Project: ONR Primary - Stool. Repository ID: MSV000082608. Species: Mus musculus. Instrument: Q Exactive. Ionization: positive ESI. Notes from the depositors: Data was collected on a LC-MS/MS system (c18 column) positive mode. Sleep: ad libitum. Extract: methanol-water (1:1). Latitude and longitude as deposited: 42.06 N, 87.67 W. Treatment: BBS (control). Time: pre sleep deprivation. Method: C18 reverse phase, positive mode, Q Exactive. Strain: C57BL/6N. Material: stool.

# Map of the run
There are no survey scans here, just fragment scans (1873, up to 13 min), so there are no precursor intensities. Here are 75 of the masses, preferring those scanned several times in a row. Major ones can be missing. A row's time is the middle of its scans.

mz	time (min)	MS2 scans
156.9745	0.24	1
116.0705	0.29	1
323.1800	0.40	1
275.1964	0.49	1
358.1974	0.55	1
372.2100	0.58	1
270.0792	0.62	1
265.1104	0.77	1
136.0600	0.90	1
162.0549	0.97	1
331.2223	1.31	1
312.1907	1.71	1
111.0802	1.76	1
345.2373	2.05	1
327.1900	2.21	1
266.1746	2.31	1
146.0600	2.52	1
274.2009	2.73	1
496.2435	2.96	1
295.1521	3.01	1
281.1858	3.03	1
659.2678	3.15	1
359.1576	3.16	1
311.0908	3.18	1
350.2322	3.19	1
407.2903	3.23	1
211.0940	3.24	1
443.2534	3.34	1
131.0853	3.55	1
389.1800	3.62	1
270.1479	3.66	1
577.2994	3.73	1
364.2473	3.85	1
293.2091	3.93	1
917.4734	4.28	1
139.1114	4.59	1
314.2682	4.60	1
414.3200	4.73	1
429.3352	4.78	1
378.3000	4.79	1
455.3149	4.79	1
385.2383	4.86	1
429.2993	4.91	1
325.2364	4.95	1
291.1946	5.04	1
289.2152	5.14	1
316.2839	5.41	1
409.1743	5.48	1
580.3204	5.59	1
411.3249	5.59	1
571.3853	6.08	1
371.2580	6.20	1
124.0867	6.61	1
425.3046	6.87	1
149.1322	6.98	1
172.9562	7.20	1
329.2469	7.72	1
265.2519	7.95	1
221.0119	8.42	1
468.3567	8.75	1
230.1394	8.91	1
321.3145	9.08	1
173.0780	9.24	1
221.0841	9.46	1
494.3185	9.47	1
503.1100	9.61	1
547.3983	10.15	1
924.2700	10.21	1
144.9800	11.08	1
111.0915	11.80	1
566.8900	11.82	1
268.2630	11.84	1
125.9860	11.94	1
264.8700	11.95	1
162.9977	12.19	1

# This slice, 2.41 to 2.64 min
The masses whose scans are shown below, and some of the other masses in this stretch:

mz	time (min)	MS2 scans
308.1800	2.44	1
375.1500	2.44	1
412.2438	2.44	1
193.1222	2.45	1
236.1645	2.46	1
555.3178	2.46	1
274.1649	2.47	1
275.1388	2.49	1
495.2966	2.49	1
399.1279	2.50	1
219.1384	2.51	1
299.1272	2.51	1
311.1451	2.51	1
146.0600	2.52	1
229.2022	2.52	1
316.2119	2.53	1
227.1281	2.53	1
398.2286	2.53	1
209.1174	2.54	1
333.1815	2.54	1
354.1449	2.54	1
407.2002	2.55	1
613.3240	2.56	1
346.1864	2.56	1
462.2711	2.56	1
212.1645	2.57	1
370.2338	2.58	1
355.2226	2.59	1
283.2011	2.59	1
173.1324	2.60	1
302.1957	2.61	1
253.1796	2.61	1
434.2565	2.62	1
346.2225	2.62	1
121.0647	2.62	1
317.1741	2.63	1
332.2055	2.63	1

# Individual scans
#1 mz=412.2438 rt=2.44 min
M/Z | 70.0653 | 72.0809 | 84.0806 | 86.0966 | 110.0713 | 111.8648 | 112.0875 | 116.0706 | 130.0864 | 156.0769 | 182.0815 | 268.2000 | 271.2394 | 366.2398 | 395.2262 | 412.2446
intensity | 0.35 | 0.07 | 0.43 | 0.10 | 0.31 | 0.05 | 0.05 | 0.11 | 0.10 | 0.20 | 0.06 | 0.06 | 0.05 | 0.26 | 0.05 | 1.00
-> Tentative composition C20H34N3O6+. Another ion of the same compound would help confirm this. Confidence 0.75.
Assigned peaks: 70.0653 = C4H8N+; 72.0809 = C4H10N+; 84.0806 = C5H10N+; 86.0966 = C5H12N+; 110.0713 = C5H8N3+; 112.0875 = C5H10N3+; 116.0706 = C5H10NO2+; 130.0864 = C6H12NO2+; 156.0769 = C6H10N3O2+; 182.0815 = C9H12NO3+; 366.2398 = C19H32N3O4+ (loss of CH2O2); 412.2446 = C20H34N3O6+ (precursor)

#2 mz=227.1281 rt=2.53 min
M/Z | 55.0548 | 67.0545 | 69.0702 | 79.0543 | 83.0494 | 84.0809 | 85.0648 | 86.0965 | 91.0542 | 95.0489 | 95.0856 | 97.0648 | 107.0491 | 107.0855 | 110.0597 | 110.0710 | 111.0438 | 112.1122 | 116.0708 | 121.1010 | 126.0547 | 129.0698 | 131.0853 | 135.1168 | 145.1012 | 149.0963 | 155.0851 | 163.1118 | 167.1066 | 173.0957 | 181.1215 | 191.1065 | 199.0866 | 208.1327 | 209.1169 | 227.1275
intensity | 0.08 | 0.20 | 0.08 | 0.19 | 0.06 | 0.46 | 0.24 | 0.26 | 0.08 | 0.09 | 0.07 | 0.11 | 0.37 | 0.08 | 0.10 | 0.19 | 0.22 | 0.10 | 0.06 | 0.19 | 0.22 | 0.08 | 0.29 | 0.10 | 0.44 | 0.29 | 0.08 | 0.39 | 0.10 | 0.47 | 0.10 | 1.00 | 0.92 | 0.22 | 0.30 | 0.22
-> Neutral losses: H2O to 209.1169, 2 H2O to 191.1065, 3 H2O to 173.0957, CH2O2 + H2O to 163.1118. By mass alone: 163.1118 C11H15O+, 155.0851 C12H11+, 149.0963 C10H13O+, 135.1168 C10H15+, 121.1010 C9H13+, 111.0438 C6H7O2+, 110.0710 C5H8N3+, 107.0855 C8H11+, 107.0491 C7H7O+, 97.0648 C6H9O+, 95.0856 C7H11+, 95.0489 C6H7O+, 91.0542 C7H7+, 86.0965 C5H12N+, 85.0648 C5H9O+, 84.0809 C5H10N+, 83.0494 C5H7O+, 79.0543 C6H7+, 69.0702 C5H9+, 67.0545 C5H7+, 55.0548 C4H7+. No formula scored well. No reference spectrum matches.

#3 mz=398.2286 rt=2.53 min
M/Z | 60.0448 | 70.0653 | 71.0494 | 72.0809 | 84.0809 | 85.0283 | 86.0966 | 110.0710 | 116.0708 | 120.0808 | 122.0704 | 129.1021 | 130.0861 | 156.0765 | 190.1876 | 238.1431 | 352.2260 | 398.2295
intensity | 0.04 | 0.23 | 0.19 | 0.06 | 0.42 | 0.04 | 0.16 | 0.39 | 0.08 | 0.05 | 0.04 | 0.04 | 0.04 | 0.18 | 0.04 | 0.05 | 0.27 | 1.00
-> Tentative composition C19H32N3O6+. Confidence 0.69.
Assigned peaks: 60.0448 = C2H6NO+; 70.0653 = C4H8N+; 71.0494 = C4H7O+; 72.0809 = C4H10N+; 84.0809 = C5H10N+; 85.0283 = C4H5O2+; 86.0966 = C5H12N+; 110.0710 = C5H8N3+; 116.0708 = C5H10NO2+; 120.0808 = C8H10N+; 122.0704 = C6H8N3+; 129.1021 = C6H13N2O+; 130.0861 = C6H12NO2+; 156.0765 = C6H10N3O2+; 238.1431 = C13H20NO3+ (loss of C6H12N2O3); 398.2295 = C19H32N3O6+ (precursor)

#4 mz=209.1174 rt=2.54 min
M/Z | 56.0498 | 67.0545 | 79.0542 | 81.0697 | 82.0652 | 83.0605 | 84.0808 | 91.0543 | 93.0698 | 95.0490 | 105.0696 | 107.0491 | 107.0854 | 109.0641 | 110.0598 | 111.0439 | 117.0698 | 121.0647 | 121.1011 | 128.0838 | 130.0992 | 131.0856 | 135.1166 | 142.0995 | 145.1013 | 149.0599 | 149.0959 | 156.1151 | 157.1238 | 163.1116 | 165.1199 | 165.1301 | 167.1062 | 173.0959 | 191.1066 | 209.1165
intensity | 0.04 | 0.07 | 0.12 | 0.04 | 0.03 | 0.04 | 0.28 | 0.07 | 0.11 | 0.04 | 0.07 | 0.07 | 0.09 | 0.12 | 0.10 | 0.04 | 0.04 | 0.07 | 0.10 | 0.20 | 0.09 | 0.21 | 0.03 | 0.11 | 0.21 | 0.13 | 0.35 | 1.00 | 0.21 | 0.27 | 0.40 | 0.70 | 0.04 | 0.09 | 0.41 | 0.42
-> Neutral losses: H2O to 191.1066, CH2O2 to 163.1116, C2H4O2 to 149.0959, CH2O2 + H2O to 145.1013. By mass alone: 163.1116 C11H15O+, 149.0959 C10H13O+, 145.1013 C11H13+, 131.0856 C10H11+, 121.1011 C9H13+, 121.0647 C8H9O+, 107.0854 C8H11+, 107.0491 C7H7O+, 105.0696 C8H9+, 93.0698 C7H9+, 91.0543 C7H7+, 84.0808 C5H10N+, 79.0542 C6H7+, 67.0545 C5H7+. No formula scored well. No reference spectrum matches.

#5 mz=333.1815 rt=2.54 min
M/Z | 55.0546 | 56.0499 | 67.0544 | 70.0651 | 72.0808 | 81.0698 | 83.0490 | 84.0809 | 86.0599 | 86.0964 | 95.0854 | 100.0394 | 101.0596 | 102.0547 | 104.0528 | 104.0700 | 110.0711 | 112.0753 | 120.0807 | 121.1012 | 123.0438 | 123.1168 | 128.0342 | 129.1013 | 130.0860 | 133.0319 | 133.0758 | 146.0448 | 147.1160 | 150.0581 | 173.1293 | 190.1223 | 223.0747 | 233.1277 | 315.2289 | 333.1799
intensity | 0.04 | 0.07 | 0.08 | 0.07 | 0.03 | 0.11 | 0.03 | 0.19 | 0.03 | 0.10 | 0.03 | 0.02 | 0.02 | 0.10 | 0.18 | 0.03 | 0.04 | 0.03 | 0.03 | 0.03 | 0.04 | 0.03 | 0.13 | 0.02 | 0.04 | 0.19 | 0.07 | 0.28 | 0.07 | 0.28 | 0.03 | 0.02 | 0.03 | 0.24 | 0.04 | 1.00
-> Ion C18H25N2O4+, likely [M+H]+ of C18H24N2O4; structure open. This scan alone may not settle the call. Confidence 0.74.
Assigned peaks: 55.0546 = C4H7+; 56.0499 = C3H6N+; 67.0544 = C5H7+; 70.0651 = C4H8N+; 72.0808 = C4H10N+; 81.0698 = C6H9+; 83.0490 = C5H7O+; 84.0809 = C5H10N+; 86.0599 = C4H8NO+; 86.0964 = C5H12N+; 95.0854 = C7H11+; 100.0394 = C4H6NO2+; 101.0596 = C5H9O2+; 102.0547 = C4H8NO2+; 104.0700 = C4H10NO2+; 112.0753 = C6H10NO+; 120.0807 = C8H10N+; 121.1012 = C9H13+; 123.0438 = C7H7O2+; 123.1168 = C9H15+; 128.0342 = C5H6NO3+; 129.1013 = C6H13N2O+; 130.0860 = C6H12NO2+; 133.0758 = C8H9N2+; 146.0448 = C5H8NO4+ (loss of C13H17N); 147.1160 = C11H15+ (loss of C7H10N2O4); 190.1223 = C12H16NO+ (loss of C6H9NO3); 223.0747 = C15H11O2+; 233.1277 = C13H17N2O2+ (loss of C5H8O2); 333.1799 = C18H25N2O4+ (precursor)

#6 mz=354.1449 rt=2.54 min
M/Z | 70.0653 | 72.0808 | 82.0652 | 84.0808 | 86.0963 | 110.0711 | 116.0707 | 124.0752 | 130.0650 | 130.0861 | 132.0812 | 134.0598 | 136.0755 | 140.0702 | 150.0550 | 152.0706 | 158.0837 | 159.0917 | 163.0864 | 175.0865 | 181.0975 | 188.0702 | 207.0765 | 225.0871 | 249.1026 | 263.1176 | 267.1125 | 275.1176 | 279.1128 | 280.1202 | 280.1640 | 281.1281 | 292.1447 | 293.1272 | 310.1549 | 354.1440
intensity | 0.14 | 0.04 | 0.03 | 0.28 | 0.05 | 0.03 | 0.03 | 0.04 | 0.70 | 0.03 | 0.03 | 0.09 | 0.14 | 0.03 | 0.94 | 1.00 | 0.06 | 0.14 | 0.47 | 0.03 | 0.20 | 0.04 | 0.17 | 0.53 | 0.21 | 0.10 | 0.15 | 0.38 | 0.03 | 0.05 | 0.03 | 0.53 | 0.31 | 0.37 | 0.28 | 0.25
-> Ion C19H20N3O4+, likely [M+H]+ of C19H19N3O4; structure open. Confidence 0.87.
Ranked candidates for C19H19N3O4 [M+H]+: Cc1ncc(CO)c(C2NC(C(=O)O)Cc3c2[nH]c2ccccc32)c1O, p=0.46; Cc1ncc(CO)c(C=NC(Cc2c[nH]c3ccccc23)C(=O)O)c1O, p=0.09; O=C(O)C1=CC(=CC=NC(Cc2c[nH]c3ccccc23)C(=O)O)CCN1, p=0.03; something else, p=0.42
Assigned peaks: 70.0653 = C4H8N+; 72.0808 = C4H10N+; 84.0808 = C5H10N+; 86.0963 = C5H12N+; 130.0650 = C9H8N+; 134.0598 = C8H8NO+; 136.0755 = C8H10NO+; 150.0550 = C8H8NO2+; 152.0706 = C8H10NO2+; 159.0917 = C10H11N2+ (loss of C9H9NO4); 163.0864 = C9H11N2O+ (loss of C10H9NO3); 181.0975 = C9H13N2O2+ (loss of C10H7NO2); 207.0765 = C10H11N2O3+ (loss of C9H9NO); 225.0871 = C10H13N2O4+ (loss of C9H7N); 249.1026 = C16H13N2O+ (loss of C3H7NO3); 263.1176 = C17H15N2O+ (loss of C2H5NO3); 267.1125 = C16H15N2O2+ (loss of C3H5NO2); 275.1176 = C18H15N2O+ (loss of CH5NO3); 281.1281 = C17H17N2O2+ (loss of C2H3NO2); 292.1447 = C18H18N3O+ (loss of CH2O3); 293.1272 = C18H17N2O2+ (loss of CH3NO2); 310.1549 = C18H20N3O2+ (loss of CO2); 354.1440 = C19H20N3O4+ (precursor)

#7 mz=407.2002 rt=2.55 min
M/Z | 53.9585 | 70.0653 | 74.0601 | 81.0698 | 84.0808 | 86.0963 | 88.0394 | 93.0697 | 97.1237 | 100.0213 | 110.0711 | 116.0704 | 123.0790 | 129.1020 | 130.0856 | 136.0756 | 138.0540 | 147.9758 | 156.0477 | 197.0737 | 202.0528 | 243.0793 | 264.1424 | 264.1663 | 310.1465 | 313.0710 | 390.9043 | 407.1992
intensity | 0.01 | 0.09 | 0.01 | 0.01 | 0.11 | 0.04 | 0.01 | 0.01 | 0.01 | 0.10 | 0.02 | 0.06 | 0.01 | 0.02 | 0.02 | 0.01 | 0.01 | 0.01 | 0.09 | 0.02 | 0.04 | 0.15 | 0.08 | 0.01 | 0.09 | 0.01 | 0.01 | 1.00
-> By mass alone: 136.0756 C8H10NO+, 129.1020 C6H13N2O+, 116.0704 C5H10NO2+, 110.0711 C5H8N3+, 93.0697 C7H9+, 88.0394 C3H6NO2+, 86.0963 C5H12N+, 84.0808 C5H10N+, 81.0698 C6H9+, 74.0601 C3H8NO+, 70.0653 C4H8N+. Candidate ion formulas, none certain: C21H31N2O4S+ 0.09. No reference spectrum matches.

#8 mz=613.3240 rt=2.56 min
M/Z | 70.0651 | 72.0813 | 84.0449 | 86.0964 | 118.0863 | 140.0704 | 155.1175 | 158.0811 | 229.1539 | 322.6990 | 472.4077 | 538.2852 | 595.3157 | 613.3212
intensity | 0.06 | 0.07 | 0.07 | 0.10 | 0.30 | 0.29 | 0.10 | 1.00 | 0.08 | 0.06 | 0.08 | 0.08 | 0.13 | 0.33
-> Neutral losses: H2O to 595.3157. By mass alone: 158.0811 C7H12NO3+, 155.1175 C8H15N2O+, 140.0704 C7H10NO2+, 118.0863 C5H12NO2+, 86.0964 C5H12N+, 84.0449 C4H6NO+, 72.0813 C4H10N+, 70.0651 C4H8N+. Candidate ion formulas, none certain: C35H46N2NaO6+ 0.34; C37H45N2O6+ 0.16. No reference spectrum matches.

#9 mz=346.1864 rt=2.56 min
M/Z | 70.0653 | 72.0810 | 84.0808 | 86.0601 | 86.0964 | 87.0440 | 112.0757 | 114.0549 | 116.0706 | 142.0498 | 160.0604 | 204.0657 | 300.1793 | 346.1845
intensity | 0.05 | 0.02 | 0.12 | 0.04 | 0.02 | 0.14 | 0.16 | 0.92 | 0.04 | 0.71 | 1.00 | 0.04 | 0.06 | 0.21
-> By mass alone: 160.0604 C6H10NO4+, 142.0498 C6H8NO3+, 114.0549 C5H8NO2+, 112.0757 C6H10NO+, 87.0440 C4H7O2+, 84.0808 C5H10N+. No formula scored well. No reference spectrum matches.

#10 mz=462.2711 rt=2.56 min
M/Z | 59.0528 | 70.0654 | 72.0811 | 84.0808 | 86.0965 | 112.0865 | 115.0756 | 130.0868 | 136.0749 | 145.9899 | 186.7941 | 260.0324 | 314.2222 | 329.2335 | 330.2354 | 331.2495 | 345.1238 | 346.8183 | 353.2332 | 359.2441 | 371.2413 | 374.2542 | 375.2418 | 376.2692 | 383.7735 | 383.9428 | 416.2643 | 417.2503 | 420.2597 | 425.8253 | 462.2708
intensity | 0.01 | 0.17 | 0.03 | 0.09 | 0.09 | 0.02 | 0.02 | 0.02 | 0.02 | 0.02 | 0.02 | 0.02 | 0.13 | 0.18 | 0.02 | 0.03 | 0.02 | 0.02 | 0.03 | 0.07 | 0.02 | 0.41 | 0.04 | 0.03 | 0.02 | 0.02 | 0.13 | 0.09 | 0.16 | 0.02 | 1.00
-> Tentative composition C23H36N5O5+. This scan alone may not settle the call. Confidence 0.76.
Assigned peaks: 70.0654 = C4H8N+; 72.0811 = C4H10N+; 84.0808 = C5H10N+; 86.0965 = C5H12N+; 112.0865 = C5H10N3+; 115.0756 = C6H11O2+; 130.0868 = C6H12NO2+; 136.0749 = C8H10NO+; 314.2222 = C19H28N3O+ (loss of C4H8N2O4); 329.2335 = C19H29N4O+ (loss of C4H7NO4); 331.2495 = C19H31N4O+ (loss of C4H5NO4); 359.2441 = C20H31N4O2+ (loss of C3H5NO3); 374.2542 = C20H32N5O2+ (loss of C3H4O3); 376.2692 = C20H34N5O2+ (loss of C3H2O3); 416.2643 = C22H34N5O3+ (loss of CH2O2); 417.2503 = C22H33N4O4+ (loss of CH3NO); 420.2597 = C21H34N5O4+ (loss of C2H2O); 462.2708 = C23H36N5O5+ (precursor)

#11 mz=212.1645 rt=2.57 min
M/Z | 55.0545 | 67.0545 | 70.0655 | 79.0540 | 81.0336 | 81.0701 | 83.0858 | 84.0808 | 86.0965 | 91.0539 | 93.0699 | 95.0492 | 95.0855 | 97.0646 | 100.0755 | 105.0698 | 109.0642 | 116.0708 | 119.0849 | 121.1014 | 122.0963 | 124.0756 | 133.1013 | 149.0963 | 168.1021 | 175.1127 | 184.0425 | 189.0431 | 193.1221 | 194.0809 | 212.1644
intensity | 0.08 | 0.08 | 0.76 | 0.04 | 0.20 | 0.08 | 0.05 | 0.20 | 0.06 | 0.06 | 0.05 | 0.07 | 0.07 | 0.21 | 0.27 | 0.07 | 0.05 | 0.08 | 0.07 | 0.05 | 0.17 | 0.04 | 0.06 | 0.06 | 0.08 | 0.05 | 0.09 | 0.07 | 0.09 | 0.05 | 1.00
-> Composition C12H22NO2+; not identified further. This scan alone may not settle the call. Confidence 0.95.
Ranked candidates for C12H18O2 [M+NH4]+: 2-Octanoylfuran, CCCCCCCC(=O)c1ccco1, p=0.11; something else, p=0.89
Assigned peaks: 55.0545 = C4H7+ (loss of C8H15NO2); 67.0545 = C5H7+ (loss of C7H15NO2); 70.0655 = C4H8N+ (loss of C8H14O2); 79.0540 = C6H7+ (loss of C6H15NO2); 81.0336 = C5H5O+ (loss of C7H17NO); 81.0701 = C6H9+ (loss of C6H13NO2); 83.0858 = C6H11+ (loss of C6H11NO2); 84.0808 = C5H10N+ (loss of C7H12O2); 86.0965 = C5H12N+ (loss of C7H10O2); 91.0539 = C7H7+; 93.0699 = C7H9+ (loss of C5H13NO2); 95.0492 = C6H7O+ (loss of C6H15NO); 95.0855 = C7H11+ (loss of C5H11NO2); 97.0646 = C6H9O+ (loss of C6H13NO); 100.0755 = C5H10NO+ (loss of C7H12O); 105.0698 = C8H9+; 109.0642 = C7H9O+ (loss of C5H13NO); 116.0708 = C5H10NO2+ (loss of C7H12); 119.0849 = C9H11+; 121.1014 = C9H13+ (loss of C3H9NO2); 122.0963 = C8H12N+ (loss of C4H10O2); 124.0756 = C7H10NO+ (loss of C5H12O); 133.1013 = C10H13+; 149.0963 = C10H13O+; 168.1021 = C9H14NO2+ (loss of C3H8); 212.1644 = C12H22NO2+ (precursor)

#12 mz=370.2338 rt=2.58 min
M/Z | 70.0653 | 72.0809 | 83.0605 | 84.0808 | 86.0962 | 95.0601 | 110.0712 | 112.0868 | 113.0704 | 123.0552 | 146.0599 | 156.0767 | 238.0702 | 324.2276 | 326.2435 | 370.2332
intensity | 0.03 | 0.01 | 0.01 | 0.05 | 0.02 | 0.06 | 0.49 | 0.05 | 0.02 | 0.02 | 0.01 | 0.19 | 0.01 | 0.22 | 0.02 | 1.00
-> Tentative composition C18H32N3O5+. Confidence 0.84.
Assigned peaks: 70.0653 = C4H8N+; 84.0808 = C5H10N+; 86.0962 = C5H12N+; 95.0601 = C5H7N2+; 110.0712 = C5H8N3+; 112.0868 = C5H10N3+; 113.0704 = C5H9N2O+; 156.0767 = C6H10N3O2+; 324.2276 = C17H30N3O3+ (loss of CH2O2); 326.2435 = C17H32N3O3+ (loss of CO2); 370.2332 = C18H32N3O5+ (precursor)

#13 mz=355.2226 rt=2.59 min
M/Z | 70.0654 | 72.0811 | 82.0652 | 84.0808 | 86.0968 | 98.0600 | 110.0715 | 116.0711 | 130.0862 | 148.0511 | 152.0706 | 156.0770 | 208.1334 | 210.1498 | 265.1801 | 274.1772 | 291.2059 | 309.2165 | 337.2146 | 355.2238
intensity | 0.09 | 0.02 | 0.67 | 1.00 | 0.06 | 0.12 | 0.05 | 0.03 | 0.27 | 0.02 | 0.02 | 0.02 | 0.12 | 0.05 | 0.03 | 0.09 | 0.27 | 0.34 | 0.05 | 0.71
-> Tentative composition C18H31N2O5+. This scan alone may not settle the call. Confidence 0.81.
Assigned peaks: 70.0654 = C4H8N+; 82.0652 = C5H8N+; 84.0808 = C5H10N+; 86.0968 = C5H12N+; 98.0600 = C5H8NO+; 130.0862 = C6H12NO2+; 208.1334 = C12H18NO2+ (loss of C6H13NO3); 291.2059 = C17H27N2O2+ (loss of CH2O2 + H2O); 309.2165 = C17H29N2O3+ (loss of CH2O2); 355.2238 = C18H31N2O5+ (precursor)

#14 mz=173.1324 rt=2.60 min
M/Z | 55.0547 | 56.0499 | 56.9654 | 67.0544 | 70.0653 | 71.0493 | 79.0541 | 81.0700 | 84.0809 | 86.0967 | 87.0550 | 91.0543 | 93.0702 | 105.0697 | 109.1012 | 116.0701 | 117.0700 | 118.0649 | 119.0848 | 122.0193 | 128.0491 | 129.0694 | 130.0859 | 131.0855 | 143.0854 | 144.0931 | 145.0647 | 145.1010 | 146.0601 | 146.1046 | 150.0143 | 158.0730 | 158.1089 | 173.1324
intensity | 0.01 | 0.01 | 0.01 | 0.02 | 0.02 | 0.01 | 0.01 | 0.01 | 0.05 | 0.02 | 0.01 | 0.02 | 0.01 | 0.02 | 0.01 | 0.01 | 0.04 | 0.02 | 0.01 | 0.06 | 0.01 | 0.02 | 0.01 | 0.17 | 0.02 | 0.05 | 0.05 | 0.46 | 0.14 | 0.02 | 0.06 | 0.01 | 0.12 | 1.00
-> Neutral losses: C2H4 to 145.1010, C3H6 to 131.0855. By mass alone: 145.1010 C11H13+, 131.0855 C10H11+, 129.0694 C10H9+, 117.0700 C9H9+, 105.0697 C8H9+. No formula scored well. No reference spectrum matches.

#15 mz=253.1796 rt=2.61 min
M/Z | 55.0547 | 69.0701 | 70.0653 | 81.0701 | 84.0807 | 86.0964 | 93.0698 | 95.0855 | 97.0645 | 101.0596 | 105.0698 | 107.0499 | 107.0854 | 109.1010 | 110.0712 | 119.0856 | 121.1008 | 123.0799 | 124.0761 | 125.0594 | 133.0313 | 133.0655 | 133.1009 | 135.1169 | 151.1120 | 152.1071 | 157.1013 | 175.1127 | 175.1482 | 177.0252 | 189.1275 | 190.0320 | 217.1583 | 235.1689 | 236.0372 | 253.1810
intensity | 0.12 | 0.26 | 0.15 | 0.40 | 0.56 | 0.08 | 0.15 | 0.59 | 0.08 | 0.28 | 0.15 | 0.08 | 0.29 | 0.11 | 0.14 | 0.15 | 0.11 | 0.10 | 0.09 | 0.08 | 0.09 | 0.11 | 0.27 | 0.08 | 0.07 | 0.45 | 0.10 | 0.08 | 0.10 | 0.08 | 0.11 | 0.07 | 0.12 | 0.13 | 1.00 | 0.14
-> Neutral losses: H2O to 235.1689, 2 H2O to 217.1583. By mass alone: 151.1120 C10H15O+, 135.1169 C10H15+, 133.1009 C10H13+, 125.0594 C7H9O2+, 121.1008 C9H13+, 119.0856 C9H11+, 109.1010 C8H13+, 107.0854 C8H11+, 105.0698 C8H9+, 101.0596 C5H9O2+, 97.0645 C6H9O+, 95.0855 C7H11+, 93.0698 C7H9+, 86.0964 C5H12N+, 81.0701 C6H9+, 69.0701 C5H9+, 55.0547 C4H7+. No formula scored well. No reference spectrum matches.

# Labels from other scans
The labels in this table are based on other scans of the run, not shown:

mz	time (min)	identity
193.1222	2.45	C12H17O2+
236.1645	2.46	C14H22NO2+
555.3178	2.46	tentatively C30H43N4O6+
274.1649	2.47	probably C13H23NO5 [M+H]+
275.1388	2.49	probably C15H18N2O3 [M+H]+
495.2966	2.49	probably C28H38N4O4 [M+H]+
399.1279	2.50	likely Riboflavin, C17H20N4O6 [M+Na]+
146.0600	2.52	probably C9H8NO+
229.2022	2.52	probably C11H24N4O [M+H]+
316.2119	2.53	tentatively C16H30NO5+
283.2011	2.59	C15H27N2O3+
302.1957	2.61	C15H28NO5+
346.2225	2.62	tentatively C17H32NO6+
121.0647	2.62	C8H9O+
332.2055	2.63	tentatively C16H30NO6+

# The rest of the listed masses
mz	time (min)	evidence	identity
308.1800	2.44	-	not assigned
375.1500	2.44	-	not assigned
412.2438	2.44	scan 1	tentatively C20H34N3O6+
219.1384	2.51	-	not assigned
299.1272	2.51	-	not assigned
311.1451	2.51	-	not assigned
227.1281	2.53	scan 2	not assigned
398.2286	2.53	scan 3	tentatively C19H32N3O6+
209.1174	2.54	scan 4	not assigned
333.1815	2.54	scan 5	probably C18H24N2O4 [M+H]+
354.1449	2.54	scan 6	probably C19H19N3O4 [M+H]+
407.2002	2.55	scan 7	not assigned
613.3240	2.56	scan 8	not assigned
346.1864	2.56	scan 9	not assigned
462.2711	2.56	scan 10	tentatively C23H36N5O5+
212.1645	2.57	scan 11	probably C12H22NO2+
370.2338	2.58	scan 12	tentatively C18H32N3O5+
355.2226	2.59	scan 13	tentatively C18H31N2O5+
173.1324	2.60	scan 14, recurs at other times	not assigned (perhaps background, or a peak's tail)
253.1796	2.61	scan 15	not assigned
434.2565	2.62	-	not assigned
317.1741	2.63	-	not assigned